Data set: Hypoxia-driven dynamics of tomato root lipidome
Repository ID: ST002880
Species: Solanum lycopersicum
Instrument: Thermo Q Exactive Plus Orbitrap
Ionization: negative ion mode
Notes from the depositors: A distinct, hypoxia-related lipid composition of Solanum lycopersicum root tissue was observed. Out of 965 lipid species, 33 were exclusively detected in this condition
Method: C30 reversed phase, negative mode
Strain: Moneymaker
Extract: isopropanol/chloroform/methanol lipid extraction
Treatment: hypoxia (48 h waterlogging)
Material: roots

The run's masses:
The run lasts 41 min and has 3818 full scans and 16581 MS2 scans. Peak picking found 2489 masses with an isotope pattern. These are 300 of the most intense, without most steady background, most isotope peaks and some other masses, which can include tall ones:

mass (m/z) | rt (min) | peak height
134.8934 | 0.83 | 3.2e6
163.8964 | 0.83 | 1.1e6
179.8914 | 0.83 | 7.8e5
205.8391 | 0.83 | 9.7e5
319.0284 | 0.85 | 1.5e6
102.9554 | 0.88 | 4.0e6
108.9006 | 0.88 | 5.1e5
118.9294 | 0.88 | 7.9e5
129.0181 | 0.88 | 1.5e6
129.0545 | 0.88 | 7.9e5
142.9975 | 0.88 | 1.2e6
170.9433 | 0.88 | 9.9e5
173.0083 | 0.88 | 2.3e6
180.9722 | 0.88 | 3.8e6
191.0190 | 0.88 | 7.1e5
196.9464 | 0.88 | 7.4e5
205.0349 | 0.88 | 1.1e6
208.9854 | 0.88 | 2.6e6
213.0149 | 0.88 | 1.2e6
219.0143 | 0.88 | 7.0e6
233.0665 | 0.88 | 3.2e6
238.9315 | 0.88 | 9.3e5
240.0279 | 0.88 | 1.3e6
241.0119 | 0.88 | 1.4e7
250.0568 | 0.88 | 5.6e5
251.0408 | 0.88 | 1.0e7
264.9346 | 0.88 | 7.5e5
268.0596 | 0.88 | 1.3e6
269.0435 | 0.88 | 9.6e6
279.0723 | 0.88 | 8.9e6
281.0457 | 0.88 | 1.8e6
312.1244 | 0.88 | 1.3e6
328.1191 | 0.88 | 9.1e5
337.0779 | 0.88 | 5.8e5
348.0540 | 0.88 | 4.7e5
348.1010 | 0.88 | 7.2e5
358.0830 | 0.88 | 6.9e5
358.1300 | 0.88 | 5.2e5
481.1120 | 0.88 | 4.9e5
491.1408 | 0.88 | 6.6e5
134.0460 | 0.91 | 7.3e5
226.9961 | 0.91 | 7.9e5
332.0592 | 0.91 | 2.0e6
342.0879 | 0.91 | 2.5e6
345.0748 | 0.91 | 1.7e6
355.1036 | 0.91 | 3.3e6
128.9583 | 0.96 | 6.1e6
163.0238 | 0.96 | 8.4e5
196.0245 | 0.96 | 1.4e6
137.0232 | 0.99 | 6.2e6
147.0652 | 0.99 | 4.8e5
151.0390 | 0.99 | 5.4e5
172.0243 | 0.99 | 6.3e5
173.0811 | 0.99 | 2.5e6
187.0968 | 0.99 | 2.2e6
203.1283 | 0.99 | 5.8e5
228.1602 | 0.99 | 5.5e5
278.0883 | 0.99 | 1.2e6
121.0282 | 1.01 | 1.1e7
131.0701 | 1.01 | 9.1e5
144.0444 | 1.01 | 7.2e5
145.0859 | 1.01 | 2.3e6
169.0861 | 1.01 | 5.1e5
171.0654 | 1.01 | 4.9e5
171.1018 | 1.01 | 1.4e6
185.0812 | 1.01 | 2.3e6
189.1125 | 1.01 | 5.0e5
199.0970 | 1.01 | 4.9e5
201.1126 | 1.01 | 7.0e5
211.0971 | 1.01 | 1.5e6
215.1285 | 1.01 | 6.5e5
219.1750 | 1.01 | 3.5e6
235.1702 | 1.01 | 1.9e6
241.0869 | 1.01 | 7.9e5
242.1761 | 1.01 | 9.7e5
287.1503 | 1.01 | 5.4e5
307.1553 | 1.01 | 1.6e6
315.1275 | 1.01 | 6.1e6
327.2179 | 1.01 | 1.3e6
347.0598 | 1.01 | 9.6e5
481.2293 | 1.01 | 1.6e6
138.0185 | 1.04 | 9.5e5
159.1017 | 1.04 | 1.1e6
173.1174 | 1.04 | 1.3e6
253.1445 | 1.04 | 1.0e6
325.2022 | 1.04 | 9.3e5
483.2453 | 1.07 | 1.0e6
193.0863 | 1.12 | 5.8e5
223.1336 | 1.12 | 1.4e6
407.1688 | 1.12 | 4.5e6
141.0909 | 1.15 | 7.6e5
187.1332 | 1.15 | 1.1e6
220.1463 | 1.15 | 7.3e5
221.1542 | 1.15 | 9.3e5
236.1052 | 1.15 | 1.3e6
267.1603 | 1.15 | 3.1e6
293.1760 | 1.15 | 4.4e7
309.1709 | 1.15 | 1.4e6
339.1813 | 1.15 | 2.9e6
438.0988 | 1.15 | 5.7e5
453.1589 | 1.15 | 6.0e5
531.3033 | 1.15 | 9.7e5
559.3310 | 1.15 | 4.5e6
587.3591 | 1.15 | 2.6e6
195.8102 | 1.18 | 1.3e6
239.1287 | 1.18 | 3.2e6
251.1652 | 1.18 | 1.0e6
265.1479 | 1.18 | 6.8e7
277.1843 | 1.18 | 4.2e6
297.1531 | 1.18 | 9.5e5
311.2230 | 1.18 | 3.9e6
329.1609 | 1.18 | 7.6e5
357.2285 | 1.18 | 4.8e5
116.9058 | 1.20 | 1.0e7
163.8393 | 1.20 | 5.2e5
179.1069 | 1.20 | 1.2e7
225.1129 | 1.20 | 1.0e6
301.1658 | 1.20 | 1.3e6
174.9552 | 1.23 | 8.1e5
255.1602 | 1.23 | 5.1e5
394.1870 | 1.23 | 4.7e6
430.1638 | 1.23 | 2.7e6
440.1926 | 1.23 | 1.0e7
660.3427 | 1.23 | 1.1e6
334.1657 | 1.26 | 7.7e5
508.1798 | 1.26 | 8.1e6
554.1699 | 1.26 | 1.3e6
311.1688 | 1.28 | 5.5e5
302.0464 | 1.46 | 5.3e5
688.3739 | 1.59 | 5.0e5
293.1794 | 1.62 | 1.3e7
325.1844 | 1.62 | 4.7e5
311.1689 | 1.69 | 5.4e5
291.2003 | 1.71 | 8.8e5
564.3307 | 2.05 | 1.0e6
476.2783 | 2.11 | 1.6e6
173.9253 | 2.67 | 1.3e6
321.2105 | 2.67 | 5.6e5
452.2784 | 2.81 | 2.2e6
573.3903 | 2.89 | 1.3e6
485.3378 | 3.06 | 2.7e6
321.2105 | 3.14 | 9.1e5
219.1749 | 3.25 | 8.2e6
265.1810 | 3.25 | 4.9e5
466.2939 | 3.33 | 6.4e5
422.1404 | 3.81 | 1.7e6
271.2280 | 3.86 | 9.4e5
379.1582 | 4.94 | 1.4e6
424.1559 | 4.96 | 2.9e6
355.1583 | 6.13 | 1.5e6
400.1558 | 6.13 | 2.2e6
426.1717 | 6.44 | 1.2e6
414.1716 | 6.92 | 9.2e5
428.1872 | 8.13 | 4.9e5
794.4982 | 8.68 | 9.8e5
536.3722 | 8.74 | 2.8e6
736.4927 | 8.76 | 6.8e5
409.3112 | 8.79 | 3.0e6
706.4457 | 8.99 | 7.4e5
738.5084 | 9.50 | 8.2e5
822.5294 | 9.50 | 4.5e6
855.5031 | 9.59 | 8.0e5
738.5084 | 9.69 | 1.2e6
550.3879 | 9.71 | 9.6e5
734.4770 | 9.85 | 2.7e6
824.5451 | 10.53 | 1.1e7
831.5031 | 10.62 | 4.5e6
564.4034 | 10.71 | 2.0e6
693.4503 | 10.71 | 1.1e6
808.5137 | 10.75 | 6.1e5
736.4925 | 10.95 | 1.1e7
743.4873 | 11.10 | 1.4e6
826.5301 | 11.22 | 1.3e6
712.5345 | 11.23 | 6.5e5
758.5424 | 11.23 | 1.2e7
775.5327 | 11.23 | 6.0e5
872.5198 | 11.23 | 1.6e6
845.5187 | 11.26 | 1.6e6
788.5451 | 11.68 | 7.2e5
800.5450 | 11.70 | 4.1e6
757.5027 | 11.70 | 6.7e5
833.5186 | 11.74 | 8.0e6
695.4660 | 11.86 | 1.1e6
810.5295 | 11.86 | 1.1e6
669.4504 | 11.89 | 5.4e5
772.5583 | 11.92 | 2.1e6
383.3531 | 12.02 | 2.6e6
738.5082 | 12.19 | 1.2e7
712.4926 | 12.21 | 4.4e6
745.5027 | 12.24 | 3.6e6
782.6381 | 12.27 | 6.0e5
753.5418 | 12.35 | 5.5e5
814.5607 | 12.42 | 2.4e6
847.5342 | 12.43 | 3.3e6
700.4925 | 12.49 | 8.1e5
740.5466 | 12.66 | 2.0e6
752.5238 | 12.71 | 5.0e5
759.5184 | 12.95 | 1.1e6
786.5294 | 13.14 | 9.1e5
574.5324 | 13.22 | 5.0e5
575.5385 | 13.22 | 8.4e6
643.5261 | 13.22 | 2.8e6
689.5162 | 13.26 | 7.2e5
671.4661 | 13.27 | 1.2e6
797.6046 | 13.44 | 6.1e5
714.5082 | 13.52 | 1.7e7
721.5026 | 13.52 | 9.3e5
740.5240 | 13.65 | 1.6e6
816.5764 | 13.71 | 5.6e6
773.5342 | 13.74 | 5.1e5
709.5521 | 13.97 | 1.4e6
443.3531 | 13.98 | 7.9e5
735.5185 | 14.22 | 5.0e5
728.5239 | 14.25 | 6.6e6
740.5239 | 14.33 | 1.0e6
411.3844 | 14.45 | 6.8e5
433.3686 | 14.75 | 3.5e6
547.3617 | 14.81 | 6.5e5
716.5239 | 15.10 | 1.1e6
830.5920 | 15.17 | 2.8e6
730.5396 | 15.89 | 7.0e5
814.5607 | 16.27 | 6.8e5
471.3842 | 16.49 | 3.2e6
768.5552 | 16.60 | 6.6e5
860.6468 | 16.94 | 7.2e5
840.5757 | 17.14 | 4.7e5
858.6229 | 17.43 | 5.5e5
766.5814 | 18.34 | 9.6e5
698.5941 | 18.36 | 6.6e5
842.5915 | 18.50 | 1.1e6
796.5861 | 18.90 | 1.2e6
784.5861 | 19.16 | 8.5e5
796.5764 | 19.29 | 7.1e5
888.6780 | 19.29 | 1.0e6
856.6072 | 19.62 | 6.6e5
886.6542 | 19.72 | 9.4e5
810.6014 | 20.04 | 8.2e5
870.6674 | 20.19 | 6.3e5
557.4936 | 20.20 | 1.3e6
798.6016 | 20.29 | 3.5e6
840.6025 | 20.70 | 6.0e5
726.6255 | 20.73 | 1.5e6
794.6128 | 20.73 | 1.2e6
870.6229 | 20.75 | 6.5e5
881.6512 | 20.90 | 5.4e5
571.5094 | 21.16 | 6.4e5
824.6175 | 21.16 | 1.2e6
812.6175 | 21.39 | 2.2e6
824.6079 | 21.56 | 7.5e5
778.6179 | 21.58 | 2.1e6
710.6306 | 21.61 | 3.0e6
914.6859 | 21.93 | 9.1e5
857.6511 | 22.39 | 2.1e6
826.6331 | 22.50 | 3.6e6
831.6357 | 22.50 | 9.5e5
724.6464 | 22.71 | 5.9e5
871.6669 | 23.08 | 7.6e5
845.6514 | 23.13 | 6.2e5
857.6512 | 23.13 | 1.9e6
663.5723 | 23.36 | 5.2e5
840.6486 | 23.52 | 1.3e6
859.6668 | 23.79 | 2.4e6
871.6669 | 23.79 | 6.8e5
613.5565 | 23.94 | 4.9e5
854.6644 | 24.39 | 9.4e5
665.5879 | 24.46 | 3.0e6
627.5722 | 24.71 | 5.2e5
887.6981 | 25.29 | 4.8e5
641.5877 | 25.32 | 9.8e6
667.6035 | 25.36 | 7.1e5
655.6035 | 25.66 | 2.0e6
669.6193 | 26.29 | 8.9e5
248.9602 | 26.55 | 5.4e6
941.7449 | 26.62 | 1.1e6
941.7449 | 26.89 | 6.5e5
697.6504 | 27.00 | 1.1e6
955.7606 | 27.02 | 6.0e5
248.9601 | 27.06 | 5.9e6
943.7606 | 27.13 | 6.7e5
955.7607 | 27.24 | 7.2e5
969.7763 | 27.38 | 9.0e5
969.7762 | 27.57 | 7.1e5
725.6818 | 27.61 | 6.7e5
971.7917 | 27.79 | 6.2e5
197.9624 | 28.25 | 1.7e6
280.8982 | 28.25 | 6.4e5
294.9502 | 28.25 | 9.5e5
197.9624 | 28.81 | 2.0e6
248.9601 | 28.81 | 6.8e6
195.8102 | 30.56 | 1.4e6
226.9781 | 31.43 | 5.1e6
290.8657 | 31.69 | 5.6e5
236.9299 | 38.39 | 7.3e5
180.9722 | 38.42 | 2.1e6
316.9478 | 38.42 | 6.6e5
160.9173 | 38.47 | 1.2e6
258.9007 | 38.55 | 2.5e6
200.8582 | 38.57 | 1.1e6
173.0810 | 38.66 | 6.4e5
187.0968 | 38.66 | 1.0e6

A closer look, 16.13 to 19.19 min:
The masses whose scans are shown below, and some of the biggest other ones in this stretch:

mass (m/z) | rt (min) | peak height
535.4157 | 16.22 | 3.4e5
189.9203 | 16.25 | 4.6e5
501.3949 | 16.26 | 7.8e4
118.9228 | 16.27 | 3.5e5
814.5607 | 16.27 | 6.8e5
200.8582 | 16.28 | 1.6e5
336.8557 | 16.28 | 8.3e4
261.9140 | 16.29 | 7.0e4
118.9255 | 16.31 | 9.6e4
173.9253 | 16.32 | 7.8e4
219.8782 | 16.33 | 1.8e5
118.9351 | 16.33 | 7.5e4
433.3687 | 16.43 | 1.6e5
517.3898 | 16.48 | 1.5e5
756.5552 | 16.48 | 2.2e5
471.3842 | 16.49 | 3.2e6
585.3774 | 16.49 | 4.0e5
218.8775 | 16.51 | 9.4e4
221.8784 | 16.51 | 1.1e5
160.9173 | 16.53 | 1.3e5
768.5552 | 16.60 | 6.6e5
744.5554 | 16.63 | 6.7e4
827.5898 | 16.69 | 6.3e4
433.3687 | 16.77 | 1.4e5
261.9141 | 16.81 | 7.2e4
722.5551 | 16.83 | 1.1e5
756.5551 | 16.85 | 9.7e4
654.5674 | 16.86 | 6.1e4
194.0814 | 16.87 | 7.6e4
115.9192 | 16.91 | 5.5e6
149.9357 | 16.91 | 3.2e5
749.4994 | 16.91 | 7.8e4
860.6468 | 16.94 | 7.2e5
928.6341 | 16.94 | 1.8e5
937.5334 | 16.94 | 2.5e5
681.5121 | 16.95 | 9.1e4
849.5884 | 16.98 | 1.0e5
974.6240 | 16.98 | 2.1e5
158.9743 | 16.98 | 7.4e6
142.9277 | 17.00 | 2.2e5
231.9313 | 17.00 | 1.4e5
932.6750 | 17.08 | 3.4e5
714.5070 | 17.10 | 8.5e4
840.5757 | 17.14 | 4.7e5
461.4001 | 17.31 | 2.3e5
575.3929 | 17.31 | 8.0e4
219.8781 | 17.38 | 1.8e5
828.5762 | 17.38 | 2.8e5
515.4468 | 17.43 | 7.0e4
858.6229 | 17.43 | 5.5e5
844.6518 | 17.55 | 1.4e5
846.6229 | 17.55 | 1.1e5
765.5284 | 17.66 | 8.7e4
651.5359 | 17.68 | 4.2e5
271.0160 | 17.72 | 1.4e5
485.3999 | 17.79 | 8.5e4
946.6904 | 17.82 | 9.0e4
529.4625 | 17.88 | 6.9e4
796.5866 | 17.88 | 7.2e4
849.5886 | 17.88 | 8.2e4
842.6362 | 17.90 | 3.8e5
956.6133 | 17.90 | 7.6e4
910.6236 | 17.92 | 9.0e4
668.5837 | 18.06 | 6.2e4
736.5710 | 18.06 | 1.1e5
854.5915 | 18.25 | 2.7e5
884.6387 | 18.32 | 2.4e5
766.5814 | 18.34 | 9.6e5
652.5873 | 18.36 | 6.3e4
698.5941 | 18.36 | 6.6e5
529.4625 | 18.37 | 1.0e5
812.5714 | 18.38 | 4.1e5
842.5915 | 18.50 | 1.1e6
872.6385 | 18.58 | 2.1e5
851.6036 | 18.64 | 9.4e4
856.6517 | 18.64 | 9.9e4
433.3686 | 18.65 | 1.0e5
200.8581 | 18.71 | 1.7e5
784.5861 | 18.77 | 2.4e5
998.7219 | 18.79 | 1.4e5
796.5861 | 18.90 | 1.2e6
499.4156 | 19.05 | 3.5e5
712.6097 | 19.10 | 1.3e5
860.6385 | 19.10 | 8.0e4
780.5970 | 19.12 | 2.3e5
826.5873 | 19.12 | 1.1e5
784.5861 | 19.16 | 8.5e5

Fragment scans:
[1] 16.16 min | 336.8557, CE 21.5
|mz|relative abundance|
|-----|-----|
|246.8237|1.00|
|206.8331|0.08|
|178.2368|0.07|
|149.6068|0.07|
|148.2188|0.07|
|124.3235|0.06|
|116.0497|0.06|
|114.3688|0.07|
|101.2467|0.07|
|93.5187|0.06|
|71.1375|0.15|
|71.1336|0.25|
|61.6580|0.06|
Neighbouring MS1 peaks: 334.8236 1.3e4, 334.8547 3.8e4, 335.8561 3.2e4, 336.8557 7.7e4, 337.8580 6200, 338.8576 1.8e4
Reads as inorganic or metal-containing ion. This scan alone may not settle the call. Confidence 0.78.

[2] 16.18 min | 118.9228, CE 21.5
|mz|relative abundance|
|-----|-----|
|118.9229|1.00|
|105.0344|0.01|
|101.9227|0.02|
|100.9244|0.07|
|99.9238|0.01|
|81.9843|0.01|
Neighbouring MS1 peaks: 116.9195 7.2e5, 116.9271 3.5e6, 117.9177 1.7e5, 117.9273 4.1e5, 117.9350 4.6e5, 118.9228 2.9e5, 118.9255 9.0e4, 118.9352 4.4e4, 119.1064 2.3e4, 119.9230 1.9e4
Reads as inorganic or metal-containing ion. Confidence 0.65.

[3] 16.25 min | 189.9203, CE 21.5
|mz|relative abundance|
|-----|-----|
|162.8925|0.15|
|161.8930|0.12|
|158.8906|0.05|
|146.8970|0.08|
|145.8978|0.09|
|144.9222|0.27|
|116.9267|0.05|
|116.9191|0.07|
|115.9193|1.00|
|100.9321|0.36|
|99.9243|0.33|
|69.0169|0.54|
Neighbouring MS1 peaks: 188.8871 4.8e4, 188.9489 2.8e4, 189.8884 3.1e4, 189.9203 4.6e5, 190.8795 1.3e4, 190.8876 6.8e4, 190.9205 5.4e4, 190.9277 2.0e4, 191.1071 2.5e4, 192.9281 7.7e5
Reads as inorganic or metal-containing ion. Confidence 0.80.

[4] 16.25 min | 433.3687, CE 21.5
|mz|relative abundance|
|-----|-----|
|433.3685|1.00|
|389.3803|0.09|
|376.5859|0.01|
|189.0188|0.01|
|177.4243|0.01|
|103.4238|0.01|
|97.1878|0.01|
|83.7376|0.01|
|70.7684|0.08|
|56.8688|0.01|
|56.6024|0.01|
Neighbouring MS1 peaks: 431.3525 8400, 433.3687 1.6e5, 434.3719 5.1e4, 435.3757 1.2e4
The ion is C28H49O3-. This scan alone may not settle the call.

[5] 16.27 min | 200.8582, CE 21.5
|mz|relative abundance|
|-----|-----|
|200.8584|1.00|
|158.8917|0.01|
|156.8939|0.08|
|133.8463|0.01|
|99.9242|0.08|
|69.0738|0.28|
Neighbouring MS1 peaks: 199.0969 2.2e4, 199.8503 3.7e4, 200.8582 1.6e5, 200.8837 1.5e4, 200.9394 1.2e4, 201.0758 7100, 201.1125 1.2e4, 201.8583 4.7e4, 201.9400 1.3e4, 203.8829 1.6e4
Reads as inorganic or metal-containing ion. This scan alone may not settle the call. Confidence 0.78.

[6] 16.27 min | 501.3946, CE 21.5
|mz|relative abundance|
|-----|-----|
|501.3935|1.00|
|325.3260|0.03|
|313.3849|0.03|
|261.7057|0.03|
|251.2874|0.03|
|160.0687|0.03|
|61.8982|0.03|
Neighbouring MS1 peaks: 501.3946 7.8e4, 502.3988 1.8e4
Tentative composition C32H53O4-. This scan alone may not settle the call.

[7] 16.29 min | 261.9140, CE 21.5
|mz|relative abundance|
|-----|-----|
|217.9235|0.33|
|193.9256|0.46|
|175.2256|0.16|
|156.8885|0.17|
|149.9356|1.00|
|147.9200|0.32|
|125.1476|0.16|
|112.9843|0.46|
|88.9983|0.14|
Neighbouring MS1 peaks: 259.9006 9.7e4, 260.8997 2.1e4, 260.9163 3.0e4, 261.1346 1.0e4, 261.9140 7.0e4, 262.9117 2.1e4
Reads as inorganic or metal-containing ion. Confidence 0.80.

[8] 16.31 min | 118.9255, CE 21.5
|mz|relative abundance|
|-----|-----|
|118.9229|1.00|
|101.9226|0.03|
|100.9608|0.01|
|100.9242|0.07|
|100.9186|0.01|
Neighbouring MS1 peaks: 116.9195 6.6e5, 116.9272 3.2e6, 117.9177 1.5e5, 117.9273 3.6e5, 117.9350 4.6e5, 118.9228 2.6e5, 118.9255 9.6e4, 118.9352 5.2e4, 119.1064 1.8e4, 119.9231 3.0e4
Reads as inorganic or metal-containing ion. Confidence 0.80.

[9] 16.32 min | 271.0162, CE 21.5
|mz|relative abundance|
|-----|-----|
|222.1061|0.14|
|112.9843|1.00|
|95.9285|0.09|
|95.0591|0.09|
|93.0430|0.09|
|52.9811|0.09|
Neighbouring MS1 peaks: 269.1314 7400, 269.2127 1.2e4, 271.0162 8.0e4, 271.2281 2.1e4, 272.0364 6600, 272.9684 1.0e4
Reads as inorganic or metal-containing ion. Confidence 0.65.

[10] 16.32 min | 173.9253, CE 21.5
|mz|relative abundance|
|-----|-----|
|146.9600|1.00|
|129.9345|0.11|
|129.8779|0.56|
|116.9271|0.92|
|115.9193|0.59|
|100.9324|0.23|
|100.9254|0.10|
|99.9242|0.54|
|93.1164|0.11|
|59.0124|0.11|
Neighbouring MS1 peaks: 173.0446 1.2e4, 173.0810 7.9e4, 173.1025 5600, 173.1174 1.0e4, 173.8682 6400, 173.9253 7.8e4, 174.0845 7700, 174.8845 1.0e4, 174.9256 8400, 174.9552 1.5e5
Reads as inorganic or metal-containing ion. Confidence 0.80.

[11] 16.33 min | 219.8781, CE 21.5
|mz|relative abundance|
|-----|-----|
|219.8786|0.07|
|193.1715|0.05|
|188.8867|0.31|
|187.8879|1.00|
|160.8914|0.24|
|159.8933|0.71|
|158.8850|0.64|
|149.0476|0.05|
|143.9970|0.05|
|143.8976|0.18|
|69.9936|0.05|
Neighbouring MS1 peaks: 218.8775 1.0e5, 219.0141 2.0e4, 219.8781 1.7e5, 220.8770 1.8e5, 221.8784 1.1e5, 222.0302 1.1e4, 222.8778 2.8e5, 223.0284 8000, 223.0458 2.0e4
Reads as inorganic or metal-containing ion. Confidence 0.80.

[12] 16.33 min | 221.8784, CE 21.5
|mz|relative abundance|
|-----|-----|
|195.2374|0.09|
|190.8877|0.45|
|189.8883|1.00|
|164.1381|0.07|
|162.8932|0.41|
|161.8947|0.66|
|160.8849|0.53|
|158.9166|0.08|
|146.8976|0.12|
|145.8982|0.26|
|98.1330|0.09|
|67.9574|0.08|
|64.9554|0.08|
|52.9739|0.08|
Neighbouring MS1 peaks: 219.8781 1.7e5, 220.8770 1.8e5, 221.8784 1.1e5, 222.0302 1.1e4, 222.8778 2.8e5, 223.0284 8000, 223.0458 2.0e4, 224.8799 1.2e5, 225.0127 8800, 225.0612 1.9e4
Reads as inorganic or metal-containing ion. Confidence 0.80.

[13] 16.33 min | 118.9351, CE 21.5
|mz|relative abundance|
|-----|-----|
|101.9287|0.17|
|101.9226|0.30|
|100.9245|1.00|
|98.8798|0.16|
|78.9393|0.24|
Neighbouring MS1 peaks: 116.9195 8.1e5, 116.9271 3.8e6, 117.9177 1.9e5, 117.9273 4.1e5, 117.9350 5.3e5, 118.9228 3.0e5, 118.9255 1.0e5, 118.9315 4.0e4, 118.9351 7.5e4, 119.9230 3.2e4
Reads as inorganic or metal-containing ion. Confidence 0.65. The spectrum may be mixed.

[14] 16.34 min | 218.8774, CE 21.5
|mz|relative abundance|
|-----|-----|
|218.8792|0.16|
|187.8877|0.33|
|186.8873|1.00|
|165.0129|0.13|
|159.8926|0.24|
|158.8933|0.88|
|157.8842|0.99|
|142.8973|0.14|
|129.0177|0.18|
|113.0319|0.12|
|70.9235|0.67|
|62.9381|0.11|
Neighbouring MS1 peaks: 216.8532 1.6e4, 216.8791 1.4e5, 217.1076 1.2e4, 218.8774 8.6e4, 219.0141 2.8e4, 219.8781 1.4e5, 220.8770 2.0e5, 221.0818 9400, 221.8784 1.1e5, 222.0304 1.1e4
Reads as inorganic or metal-containing ion. Confidence 0.80.

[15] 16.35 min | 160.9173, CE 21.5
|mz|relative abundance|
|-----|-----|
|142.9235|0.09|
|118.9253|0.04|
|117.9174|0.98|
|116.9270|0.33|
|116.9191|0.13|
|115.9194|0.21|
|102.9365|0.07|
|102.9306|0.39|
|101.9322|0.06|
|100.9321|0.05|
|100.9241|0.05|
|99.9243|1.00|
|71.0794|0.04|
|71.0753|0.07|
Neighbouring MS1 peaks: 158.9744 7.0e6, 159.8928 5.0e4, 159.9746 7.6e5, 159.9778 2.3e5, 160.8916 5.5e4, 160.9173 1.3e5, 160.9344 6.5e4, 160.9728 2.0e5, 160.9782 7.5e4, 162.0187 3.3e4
Reads as inorganic or metal-containing ion. Confidence 0.80. The spectrum may be mixed.

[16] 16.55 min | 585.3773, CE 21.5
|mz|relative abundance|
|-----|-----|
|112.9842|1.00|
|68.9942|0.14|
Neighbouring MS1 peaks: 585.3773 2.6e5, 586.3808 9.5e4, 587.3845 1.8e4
Tentative composition C33H52F3O5-. This ion alone may not settle the call.

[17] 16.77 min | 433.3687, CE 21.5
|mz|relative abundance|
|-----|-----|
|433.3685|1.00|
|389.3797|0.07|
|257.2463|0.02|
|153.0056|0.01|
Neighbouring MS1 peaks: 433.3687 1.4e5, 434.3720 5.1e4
Likely formula C28H50O3 ([M-H]-, ion C28H49O3-). Confidence 0.71.
Peak assignments: 389.3797 C27H49O-; 433.3685 C28H49O3- (precursor)

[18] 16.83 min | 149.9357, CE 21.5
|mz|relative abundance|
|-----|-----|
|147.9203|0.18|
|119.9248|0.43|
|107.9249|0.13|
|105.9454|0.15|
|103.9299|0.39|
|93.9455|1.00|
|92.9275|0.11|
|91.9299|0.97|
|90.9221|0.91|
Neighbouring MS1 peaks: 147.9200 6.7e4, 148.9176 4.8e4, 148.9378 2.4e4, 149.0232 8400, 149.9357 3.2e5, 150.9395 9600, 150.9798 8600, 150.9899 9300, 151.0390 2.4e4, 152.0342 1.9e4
Reads as inorganic or metal-containing ion. Confidence 0.80.

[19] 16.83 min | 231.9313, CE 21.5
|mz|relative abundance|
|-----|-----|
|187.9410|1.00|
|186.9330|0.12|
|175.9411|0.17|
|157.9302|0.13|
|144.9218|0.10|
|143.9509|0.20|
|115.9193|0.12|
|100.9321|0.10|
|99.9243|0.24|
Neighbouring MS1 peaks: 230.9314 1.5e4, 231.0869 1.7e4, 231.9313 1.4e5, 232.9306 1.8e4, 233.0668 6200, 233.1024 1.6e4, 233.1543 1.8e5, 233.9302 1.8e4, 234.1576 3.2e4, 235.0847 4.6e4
Reads as inorganic or metal-containing ion. Confidence 0.80.

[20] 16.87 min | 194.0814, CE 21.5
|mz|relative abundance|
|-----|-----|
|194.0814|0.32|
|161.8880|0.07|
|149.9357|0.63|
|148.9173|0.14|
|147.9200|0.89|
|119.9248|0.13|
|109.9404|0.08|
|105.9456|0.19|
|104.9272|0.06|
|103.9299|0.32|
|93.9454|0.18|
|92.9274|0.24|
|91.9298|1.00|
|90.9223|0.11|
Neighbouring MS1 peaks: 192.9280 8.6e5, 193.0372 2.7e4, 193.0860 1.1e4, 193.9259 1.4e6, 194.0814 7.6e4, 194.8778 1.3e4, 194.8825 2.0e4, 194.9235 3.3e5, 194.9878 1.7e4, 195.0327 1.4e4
Reads as inorganic or metal-containing ion. Confidence 0.80. The spectrum may be mixed.

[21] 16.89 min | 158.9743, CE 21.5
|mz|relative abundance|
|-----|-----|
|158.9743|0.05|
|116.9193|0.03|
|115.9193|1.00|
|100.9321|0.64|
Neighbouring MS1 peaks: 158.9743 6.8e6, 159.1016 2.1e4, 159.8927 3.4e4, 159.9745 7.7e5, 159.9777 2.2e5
Reads as inorganic or metal-containing ion. Confidence 0.80.

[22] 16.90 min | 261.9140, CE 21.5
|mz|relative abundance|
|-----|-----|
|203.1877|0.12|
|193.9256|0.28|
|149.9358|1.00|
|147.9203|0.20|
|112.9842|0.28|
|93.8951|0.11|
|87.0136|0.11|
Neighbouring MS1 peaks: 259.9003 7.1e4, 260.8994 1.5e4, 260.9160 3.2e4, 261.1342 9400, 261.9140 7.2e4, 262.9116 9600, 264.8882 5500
Reads as inorganic or metal-containing ion. Confidence 0.80.

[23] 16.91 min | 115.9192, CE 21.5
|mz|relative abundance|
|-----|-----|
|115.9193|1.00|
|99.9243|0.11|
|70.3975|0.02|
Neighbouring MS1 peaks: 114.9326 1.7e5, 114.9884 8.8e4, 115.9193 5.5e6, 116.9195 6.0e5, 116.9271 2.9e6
Reads as inorganic or metal-containing ion. This scan alone may not settle the call. Confidence 0.78.

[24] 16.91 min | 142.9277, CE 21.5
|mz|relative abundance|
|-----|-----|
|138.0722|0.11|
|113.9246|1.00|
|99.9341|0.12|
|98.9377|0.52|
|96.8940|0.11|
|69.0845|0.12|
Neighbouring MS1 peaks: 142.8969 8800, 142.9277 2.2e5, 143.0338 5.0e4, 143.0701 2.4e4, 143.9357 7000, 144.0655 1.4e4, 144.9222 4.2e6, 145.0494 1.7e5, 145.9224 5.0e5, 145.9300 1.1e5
Reads as inorganic or metal-containing ion. This scan alone may not settle the call. Confidence 0.78.

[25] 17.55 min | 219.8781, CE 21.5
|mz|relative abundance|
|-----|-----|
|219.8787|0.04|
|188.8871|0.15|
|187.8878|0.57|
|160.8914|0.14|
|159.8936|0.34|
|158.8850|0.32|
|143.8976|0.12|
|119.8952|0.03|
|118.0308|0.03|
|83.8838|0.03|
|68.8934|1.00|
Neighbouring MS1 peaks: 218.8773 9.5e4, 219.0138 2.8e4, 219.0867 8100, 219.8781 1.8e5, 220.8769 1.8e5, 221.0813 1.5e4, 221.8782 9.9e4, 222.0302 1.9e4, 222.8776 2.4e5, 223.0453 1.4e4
Reads as inorganic or metal-containing ion. Confidence 0.80.

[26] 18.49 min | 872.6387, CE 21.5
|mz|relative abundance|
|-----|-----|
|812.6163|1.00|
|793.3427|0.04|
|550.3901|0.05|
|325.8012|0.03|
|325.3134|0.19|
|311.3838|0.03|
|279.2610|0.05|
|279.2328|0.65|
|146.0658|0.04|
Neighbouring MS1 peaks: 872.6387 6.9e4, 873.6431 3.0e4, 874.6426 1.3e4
Likely formula C47H90NO8P ([M+HCOO]-, ion C48H91NO10P-). Confidence 0.99.
Peak assignments: 279.2328 C18H31O2-; 812.6163 C46H87NO8P-

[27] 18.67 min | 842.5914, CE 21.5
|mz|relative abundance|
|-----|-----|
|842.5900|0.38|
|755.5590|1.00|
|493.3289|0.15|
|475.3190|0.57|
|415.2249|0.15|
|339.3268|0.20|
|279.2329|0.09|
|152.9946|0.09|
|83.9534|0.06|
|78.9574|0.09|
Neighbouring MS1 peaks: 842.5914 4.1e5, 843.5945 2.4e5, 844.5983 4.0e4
Fragments are those of a phosphatidylserine. Mass fits PS 18:2_22:0, C46H86NO10P, as [M-H]-.
Peak assignments: 279.2329 C18H31O2-; 339.3268 C22H43O2-; 415.2249 C21H36O6P-; 475.3190 C25H48O6P-; 493.3289 C25H50O7P-; 755.5590 C43H80O8P-; 842.5900 C46H85NO10P- (precursor)

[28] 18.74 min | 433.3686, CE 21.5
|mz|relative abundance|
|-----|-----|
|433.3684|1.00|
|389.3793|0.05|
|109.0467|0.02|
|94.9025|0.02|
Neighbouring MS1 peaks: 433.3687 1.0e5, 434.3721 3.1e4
The ion is C28H49O3-. Confidence 0.98.
Peak assignments: 389.3793 C27H49O-; 433.3684 C28H49O3- (precursor)

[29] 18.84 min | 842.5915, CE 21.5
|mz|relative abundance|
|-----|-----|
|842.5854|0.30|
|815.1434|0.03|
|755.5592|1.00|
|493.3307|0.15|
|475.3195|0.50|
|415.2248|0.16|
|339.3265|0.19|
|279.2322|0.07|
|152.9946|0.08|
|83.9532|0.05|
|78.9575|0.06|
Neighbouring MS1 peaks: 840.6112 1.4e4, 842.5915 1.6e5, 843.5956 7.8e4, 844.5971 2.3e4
The ion is C46H85NO10P-. Confidence 1.00.
Peak assignments: 279.2322 C18H31O2-; 339.3265 C22H43O2-; 415.2248 C21H36O6P-; 475.3195 C25H48O6P-; 493.3307 C25H50O7P-; 755.5592 C43H80O8P-; 842.5854 C46H85NO10P- (precursor)

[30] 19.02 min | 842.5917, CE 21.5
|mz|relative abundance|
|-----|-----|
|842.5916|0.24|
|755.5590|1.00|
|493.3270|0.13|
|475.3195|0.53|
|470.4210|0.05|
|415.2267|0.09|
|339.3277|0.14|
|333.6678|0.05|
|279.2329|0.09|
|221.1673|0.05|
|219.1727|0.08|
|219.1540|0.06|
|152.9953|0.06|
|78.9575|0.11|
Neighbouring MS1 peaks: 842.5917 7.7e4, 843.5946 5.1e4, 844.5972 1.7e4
The ion is C46H85NO10P-. Confidence 1.00.
Peak assignments: 152.9953 C3H6O5P-; 279.2329 C18H31O2-; 339.3277 C22H43O2-; 415.2267 C28H31O3-; 470.4210 C28H56NO4-; 475.3195 C25H48O6P-; 755.5590 C43H80O8P-; 842.5916 C46H85NO10P- (precursor)

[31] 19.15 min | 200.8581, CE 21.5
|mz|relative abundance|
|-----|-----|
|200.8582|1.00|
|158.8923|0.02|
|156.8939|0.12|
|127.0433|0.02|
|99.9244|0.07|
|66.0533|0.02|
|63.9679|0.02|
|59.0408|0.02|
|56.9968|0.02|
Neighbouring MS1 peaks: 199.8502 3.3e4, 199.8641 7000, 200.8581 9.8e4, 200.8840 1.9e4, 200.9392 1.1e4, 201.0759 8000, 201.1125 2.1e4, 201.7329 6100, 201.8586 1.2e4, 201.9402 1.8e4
Reads as inorganic or metal-containing ion. Confidence 0.80.

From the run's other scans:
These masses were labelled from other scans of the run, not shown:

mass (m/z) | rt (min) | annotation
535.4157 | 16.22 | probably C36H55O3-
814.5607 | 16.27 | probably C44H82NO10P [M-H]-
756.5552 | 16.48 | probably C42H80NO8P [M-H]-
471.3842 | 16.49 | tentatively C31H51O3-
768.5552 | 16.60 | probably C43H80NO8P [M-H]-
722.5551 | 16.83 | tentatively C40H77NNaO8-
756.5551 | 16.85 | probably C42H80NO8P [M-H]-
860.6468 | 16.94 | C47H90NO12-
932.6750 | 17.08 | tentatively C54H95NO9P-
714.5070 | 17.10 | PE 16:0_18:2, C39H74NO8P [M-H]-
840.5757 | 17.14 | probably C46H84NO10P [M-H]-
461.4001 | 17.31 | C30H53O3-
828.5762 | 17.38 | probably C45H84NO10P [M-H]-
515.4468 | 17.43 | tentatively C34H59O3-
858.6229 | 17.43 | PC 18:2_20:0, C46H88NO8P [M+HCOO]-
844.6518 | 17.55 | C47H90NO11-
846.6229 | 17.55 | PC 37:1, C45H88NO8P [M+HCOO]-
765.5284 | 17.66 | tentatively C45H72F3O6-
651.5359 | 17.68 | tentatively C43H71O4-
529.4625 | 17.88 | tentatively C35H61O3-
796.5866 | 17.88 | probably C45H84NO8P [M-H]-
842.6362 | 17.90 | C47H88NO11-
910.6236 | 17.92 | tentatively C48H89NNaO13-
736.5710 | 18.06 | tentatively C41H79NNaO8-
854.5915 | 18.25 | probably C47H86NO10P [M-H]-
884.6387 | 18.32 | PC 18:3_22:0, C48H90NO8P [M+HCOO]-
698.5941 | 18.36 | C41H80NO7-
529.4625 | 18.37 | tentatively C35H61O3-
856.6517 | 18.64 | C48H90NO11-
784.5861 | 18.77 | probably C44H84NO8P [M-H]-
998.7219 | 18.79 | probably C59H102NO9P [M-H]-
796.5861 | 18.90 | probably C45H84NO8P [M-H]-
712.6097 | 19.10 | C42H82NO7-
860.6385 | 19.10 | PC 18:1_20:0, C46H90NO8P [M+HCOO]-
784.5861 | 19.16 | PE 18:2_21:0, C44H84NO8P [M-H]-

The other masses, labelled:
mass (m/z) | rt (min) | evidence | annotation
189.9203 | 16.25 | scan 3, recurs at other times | probably an inorganic or metal-containing ion (perhaps background, or a peak's tail)
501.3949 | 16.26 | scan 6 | tentatively C32H53O4-
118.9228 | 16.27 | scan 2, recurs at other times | probably an inorganic or metal-containing ion (perhaps background, or a peak's tail)
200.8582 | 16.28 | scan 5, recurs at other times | probably an inorganic or metal-containing ion (perhaps background, or a peak's tail)
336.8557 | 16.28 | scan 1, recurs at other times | probably an inorganic or metal-containing ion (perhaps background, or a peak's tail)
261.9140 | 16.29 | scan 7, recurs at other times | probably an inorganic or metal-containing ion (perhaps background, or a peak's tail)
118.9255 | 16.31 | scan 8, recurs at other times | probably an inorganic or metal-containing ion (perhaps background, or a peak's tail)
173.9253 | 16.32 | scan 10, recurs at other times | probably an inorganic or metal-containing ion (perhaps background, or a peak's tail)
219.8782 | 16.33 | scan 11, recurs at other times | probably an inorganic or metal-containing ion (perhaps background, or a peak's tail)
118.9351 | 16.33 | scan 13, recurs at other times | probably an inorganic or metal-containing ion (perhaps background, or a peak's tail)
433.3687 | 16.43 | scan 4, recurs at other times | probably C28H49O3- (perhaps background, or a peak's tail)
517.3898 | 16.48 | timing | probably [M+HCOO]- of the molecule that gives 471.3842 (tentatively C31H52O3)
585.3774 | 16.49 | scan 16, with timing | probably [M+CF3COO]- of the molecule that gives 471.3842 (tentatively C31H52O3)
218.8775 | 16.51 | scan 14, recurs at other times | probably an inorganic or metal-containing ion (perhaps background, or a peak's tail)
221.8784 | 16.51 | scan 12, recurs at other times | probably an inorganic or metal-containing ion (perhaps background, or a peak's tail)
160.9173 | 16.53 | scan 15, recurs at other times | probably an inorganic or metal-containing ion (perhaps background, or a peak's tail)
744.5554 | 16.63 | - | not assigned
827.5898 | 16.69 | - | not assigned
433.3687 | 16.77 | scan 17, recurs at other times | probably C28H50O3 [M-H]- (perhaps background, or a peak's tail)
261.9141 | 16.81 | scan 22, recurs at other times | probably an inorganic or metal-containing ion (perhaps background, or a peak's tail)
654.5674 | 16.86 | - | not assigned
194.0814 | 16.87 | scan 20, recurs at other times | probably an inorganic or metal-containing ion (perhaps background, or a peak's tail)
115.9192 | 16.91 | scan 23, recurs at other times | probably an inorganic or metal-containing ion (perhaps background, or a peak's tail)
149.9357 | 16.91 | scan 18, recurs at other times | probably an inorganic or metal-containing ion (perhaps background, or a peak's tail)
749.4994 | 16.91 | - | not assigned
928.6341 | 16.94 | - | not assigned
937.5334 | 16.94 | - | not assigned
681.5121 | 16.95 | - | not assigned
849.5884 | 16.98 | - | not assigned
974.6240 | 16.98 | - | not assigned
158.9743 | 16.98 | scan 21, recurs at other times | probably an inorganic or metal-containing ion (perhaps background, or a peak's tail)
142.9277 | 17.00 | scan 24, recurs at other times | probably an inorganic or metal-containing ion (perhaps background, or a peak's tail)
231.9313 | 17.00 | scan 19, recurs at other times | probably an inorganic or metal-containing ion (perhaps background, or a peak's tail)
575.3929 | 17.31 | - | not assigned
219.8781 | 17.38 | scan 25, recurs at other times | probably an inorganic or metal-containing ion (perhaps background, or a peak's tail)
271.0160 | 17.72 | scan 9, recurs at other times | probably an inorganic or metal-containing ion (perhaps background, or a peak's tail)
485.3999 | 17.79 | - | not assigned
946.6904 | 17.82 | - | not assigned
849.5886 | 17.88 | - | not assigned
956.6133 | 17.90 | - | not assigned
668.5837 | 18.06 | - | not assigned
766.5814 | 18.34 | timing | probably [M+HCOO+HCOONa]- of the molecule that gives 698.5941 (C40H79NO5)
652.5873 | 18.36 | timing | probably [M-H]- of the molecule that gives 698.5941 (C40H79NO5)
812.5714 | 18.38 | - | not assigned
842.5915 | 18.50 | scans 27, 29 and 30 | PS 18:2_22:0, C46H86NO10P [M-H]-
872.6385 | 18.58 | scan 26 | probably C47H90NO8P [M+HCOO]-
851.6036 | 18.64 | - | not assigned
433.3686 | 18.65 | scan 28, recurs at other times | C28H49O3- (perhaps background, or a peak's tail)
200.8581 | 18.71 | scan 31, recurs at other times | probably an inorganic or metal-containing ion (perhaps background, or a peak's tail)
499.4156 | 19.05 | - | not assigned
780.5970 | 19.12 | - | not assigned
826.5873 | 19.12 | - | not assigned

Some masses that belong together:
- At 16.49 min, 3 masses probably come from one molecule, C31H52O3: 471.3842 [M-H]-, 517.3898 [M+HCOO]- and 585.3774 [M+CF3COO]-.
- At 18.36 min, 3 masses probably come from one molecule, C40H79NO5: 698.5941 [M+HCOO]-, 652.5873 [M-H]- and 766.5814 [M+HCOO+HCOONa]-.